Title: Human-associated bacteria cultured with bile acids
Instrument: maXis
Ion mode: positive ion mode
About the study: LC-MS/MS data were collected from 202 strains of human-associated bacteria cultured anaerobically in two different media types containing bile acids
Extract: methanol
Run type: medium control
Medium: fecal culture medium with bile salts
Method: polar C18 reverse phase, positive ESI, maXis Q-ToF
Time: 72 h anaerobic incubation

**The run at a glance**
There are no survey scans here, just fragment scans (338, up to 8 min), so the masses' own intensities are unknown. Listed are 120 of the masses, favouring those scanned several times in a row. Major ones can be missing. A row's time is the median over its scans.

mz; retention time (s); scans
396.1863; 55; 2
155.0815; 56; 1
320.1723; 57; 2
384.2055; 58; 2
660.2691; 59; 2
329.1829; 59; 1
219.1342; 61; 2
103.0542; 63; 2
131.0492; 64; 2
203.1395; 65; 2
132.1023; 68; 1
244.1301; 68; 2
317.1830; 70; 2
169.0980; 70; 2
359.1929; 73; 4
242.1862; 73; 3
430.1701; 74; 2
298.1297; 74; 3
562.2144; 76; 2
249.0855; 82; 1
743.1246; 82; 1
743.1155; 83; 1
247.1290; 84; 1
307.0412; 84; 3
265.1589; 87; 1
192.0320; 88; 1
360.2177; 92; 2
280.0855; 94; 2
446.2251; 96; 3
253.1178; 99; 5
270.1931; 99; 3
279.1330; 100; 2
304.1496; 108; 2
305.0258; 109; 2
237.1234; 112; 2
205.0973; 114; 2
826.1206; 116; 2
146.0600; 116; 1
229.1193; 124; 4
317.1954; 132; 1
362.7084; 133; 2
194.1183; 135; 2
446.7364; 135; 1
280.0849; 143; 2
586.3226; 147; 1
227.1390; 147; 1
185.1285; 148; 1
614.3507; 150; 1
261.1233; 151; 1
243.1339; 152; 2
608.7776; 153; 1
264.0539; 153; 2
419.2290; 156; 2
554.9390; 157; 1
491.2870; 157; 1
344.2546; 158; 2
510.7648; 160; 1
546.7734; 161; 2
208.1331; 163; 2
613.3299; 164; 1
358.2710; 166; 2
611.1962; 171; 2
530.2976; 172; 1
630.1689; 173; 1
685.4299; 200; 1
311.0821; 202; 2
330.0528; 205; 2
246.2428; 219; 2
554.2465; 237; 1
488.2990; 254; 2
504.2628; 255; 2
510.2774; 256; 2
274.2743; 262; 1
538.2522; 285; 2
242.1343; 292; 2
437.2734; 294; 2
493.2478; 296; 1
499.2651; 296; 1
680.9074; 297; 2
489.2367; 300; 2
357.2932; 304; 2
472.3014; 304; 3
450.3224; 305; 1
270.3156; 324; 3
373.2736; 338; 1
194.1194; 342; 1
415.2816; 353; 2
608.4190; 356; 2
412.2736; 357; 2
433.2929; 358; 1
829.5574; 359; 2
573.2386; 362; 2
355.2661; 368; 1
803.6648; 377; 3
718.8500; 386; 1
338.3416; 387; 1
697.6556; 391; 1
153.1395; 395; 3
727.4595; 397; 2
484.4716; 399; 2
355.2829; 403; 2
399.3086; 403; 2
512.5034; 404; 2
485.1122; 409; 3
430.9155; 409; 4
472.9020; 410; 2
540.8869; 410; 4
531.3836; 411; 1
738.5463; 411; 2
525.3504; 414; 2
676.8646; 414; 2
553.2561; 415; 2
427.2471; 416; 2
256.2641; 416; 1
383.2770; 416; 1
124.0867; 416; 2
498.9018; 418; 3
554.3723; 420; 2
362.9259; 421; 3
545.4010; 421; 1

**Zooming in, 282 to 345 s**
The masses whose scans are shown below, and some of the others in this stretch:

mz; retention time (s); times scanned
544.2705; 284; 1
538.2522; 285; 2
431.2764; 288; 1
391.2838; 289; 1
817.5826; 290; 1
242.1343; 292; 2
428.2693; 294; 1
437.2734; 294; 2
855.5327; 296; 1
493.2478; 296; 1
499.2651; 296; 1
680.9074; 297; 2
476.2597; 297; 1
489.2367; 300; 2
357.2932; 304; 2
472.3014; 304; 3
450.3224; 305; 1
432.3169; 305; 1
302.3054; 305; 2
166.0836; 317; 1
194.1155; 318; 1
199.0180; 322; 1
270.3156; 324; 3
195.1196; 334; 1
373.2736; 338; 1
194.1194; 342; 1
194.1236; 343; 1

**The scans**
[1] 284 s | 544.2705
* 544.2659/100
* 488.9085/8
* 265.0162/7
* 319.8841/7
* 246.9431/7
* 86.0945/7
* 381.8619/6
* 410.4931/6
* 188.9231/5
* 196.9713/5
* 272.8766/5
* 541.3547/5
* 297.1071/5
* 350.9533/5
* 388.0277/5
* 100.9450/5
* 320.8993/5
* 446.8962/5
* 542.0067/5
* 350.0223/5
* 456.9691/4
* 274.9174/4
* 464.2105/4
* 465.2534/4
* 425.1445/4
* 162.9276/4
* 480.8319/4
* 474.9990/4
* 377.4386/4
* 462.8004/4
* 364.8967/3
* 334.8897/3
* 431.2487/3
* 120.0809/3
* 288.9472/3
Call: Ion formula probably C31H39NNaO6+. A better scan would help confirm this.

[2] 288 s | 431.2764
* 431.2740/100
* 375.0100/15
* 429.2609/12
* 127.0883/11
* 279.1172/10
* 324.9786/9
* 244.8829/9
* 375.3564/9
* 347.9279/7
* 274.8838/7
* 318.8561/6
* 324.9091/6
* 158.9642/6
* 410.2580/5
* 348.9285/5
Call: Composition C24H40NaO5+; not identified further. A better scan would help confirm this.

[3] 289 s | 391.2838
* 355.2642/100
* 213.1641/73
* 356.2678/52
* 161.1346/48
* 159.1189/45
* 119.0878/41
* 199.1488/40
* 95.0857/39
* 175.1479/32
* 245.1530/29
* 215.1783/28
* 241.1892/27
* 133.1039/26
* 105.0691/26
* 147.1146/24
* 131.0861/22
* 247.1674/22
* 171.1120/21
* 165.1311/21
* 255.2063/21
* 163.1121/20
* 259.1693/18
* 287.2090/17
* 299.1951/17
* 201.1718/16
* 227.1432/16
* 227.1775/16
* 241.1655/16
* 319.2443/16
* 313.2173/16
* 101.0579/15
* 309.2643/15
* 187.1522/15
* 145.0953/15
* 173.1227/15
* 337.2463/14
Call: Composition C24H39O4+; not identified further. A better scan would help confirm this.

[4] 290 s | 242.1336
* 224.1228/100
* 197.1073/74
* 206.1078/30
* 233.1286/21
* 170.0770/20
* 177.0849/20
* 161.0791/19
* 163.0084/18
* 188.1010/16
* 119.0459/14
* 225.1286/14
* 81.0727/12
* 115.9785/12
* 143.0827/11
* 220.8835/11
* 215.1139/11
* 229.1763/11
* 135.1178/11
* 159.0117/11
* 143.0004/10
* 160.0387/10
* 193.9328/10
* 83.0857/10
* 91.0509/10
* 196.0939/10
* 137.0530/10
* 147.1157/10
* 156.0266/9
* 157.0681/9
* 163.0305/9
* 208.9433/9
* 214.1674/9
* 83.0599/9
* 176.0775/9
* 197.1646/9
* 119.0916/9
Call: Mass differences fit H2O to 224.1228, 3 H2O to 188.1010. By mass alone: 83.0857 C6H11+, 83.0599 C4H7N2+.

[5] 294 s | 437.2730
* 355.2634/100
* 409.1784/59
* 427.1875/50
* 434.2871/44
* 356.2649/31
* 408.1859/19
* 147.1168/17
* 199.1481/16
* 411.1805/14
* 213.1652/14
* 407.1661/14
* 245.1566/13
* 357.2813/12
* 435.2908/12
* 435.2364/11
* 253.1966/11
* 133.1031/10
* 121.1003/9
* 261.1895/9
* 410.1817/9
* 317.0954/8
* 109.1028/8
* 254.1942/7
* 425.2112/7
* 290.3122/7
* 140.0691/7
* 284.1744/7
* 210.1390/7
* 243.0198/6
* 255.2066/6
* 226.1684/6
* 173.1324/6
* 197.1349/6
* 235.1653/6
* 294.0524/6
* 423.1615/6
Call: Ion formula probably C25H41O4S+. A better scan would help confirm this. Some main peaks are unassigned, so the spectrum may be mixed.

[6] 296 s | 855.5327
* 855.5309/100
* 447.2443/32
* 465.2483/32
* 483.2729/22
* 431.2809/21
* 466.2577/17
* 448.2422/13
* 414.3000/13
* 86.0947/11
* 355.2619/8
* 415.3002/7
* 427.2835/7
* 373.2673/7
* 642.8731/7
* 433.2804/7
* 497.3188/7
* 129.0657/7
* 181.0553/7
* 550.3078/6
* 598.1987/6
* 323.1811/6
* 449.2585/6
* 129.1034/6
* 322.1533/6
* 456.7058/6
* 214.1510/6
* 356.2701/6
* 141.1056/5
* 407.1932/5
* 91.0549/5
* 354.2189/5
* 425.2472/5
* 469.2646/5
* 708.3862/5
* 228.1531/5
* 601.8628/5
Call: By mass alone: 129.0657 C5H9N2O2+, 91.0549 C7H7+. Often a marker: 91.0549 (benzyl or tropylium); isomers are possible.

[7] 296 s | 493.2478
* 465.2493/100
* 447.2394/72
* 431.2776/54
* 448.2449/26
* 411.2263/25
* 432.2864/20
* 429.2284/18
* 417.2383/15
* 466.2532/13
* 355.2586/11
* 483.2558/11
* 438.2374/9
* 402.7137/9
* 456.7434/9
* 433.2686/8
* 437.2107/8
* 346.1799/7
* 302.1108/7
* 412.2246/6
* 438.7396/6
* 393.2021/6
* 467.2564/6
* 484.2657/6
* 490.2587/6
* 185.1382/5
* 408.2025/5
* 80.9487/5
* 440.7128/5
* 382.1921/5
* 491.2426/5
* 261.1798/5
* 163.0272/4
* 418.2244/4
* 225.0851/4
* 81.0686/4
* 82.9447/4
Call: Ion formula probably C27H33N4O5+. A better scan would help confirm this.
Assigned peaks: m/z 261.1798 C12H25N2O4+; m/z 346.1799 C23H24NO2+; m/z 382.1921 C25H24N3O+; m/z 411.2263 C24H31N2O4+ (C3H2N2O lost); m/z 429.2284 C26H29N4O2+ (CH2O2 + H2O lost); m/z 438.2374 C25H32N3O4+ (C2HNO lost); m/z 447.2394 C26H31N4O3+ (CH2O2 lost); m/z 465.2493 C26H33N4O4+ (CO lost)

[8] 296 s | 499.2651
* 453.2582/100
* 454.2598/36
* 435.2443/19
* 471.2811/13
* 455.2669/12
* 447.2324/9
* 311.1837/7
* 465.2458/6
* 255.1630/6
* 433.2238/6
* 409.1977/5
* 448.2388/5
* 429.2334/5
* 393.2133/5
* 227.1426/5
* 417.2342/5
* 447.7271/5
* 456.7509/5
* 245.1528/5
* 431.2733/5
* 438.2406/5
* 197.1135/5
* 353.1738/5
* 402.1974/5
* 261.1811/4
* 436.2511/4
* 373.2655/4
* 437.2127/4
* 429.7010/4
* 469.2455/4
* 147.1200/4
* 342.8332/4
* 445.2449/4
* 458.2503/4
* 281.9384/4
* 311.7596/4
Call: Ion formula probably C27H40NaO7+. A better scan would help confirm this.

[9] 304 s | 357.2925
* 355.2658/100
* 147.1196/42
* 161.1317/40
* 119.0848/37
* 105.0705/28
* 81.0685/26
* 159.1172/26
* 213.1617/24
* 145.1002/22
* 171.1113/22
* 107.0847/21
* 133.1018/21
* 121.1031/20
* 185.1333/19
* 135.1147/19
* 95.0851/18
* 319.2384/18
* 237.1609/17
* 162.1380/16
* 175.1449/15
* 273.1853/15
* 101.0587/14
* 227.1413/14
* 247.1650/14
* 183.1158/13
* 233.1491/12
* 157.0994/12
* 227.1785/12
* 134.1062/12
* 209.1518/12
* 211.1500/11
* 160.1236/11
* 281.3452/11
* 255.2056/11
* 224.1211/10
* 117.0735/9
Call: By mass alone: 159.1172 C12H15+, 145.1002 C11H13+, 133.1018 C10H13+, 119.0848 C9H11+, 107.0847 C8H11+, 105.0705 C8H9+, 95.0851 C7H11+.

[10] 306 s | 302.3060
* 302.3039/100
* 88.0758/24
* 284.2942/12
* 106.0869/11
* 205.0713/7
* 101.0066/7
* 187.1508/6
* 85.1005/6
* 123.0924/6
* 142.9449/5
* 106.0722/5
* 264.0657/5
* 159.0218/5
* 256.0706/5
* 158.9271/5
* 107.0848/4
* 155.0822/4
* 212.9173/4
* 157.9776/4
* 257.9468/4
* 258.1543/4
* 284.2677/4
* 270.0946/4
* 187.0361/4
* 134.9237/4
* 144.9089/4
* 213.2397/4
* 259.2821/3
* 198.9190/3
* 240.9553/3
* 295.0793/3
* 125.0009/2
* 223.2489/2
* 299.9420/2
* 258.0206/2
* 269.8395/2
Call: Composition C18H40NO2+; not identified further.

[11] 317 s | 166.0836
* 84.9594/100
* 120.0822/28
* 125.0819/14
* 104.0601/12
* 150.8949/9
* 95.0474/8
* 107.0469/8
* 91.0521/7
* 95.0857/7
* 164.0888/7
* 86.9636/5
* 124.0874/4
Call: By mass alone: 125.0819 C5H9N4+, 95.0857 C7H11+.

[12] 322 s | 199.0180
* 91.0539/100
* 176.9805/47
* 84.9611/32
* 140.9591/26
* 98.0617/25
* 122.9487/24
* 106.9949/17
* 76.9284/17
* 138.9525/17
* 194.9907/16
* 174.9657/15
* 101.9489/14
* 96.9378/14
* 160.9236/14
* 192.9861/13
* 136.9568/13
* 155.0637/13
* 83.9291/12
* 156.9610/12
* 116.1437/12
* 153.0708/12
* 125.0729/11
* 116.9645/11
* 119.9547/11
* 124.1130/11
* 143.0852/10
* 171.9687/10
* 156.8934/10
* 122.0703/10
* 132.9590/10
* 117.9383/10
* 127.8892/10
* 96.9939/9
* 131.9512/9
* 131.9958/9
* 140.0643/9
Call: Not annotated.

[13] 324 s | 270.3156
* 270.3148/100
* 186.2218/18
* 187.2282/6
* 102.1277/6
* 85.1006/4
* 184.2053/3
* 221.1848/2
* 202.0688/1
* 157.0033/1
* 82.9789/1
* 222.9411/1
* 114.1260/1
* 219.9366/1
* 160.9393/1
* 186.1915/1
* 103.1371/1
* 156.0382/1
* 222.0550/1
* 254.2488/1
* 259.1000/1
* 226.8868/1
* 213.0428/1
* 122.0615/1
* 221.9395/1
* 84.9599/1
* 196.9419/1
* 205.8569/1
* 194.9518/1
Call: Composition C18H40N+; not identified further. A better scan would help confirm this.
Assigned peaks: m/z 85.1006 C6H13+; m/z 102.1277 C6H16N+; m/z 184.2053 C12H26N+ (C6H14 lost); m/z 186.2218 C12H28N+ (C6H12 lost); m/z 270.3148 C18H40N+ (precursor)

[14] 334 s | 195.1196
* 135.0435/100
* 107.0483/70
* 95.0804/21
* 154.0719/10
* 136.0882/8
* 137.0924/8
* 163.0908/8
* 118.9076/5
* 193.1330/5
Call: Ion formula probably C11H16NO2+. The selected precursor is its M+1 isotope peak.

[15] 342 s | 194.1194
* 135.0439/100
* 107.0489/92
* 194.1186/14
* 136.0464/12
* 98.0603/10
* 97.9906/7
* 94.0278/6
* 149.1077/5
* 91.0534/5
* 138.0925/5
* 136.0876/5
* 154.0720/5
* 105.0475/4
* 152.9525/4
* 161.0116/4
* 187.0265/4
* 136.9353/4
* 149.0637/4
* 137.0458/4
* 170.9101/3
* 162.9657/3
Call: By mass alone: 98.0603 C5H8NO+.

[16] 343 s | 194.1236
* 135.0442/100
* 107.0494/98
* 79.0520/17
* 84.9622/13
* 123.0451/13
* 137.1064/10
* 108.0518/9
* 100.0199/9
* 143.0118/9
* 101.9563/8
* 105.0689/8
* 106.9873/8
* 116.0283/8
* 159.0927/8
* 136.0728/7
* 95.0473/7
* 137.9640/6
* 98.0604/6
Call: Unknown.

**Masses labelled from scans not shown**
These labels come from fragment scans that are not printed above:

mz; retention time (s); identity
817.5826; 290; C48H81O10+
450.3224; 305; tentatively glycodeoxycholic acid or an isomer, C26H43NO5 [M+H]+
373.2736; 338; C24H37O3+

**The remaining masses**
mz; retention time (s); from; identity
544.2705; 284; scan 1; tentatively C31H39NNaO6+
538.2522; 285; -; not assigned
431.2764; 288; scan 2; probably C24H40NaO5+
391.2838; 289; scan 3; probably C24H39O4+
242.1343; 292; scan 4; not assigned
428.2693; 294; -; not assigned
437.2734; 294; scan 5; tentatively C25H41O4S+ (the spectrum may be mixed)
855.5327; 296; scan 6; not assigned
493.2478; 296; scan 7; tentatively C27H33N4O5+
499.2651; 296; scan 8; tentatively C27H40NaO7+
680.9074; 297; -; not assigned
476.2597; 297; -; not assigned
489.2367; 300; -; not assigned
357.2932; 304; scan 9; not assigned
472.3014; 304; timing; probably [M+Na]+ of the molecule that gives 450.3224 (tentatively glycodeoxycholic acid or an isomer)
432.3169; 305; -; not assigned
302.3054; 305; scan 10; probably C18H40NO2+
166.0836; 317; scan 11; not assigned
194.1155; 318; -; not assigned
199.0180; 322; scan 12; not assigned
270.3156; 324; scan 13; probably C18H40N+
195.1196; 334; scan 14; perhaps an isotope peak of C11H16NO2+
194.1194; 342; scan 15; not assigned
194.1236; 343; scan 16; not assigned

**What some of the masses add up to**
- At 305 s, 2 masses probably come from one molecule, tentatively glycodeoxycholic acid or an isomer (C26H43NO5): 450.3224 [M+H]+ and 472.3014 [M+Na]+.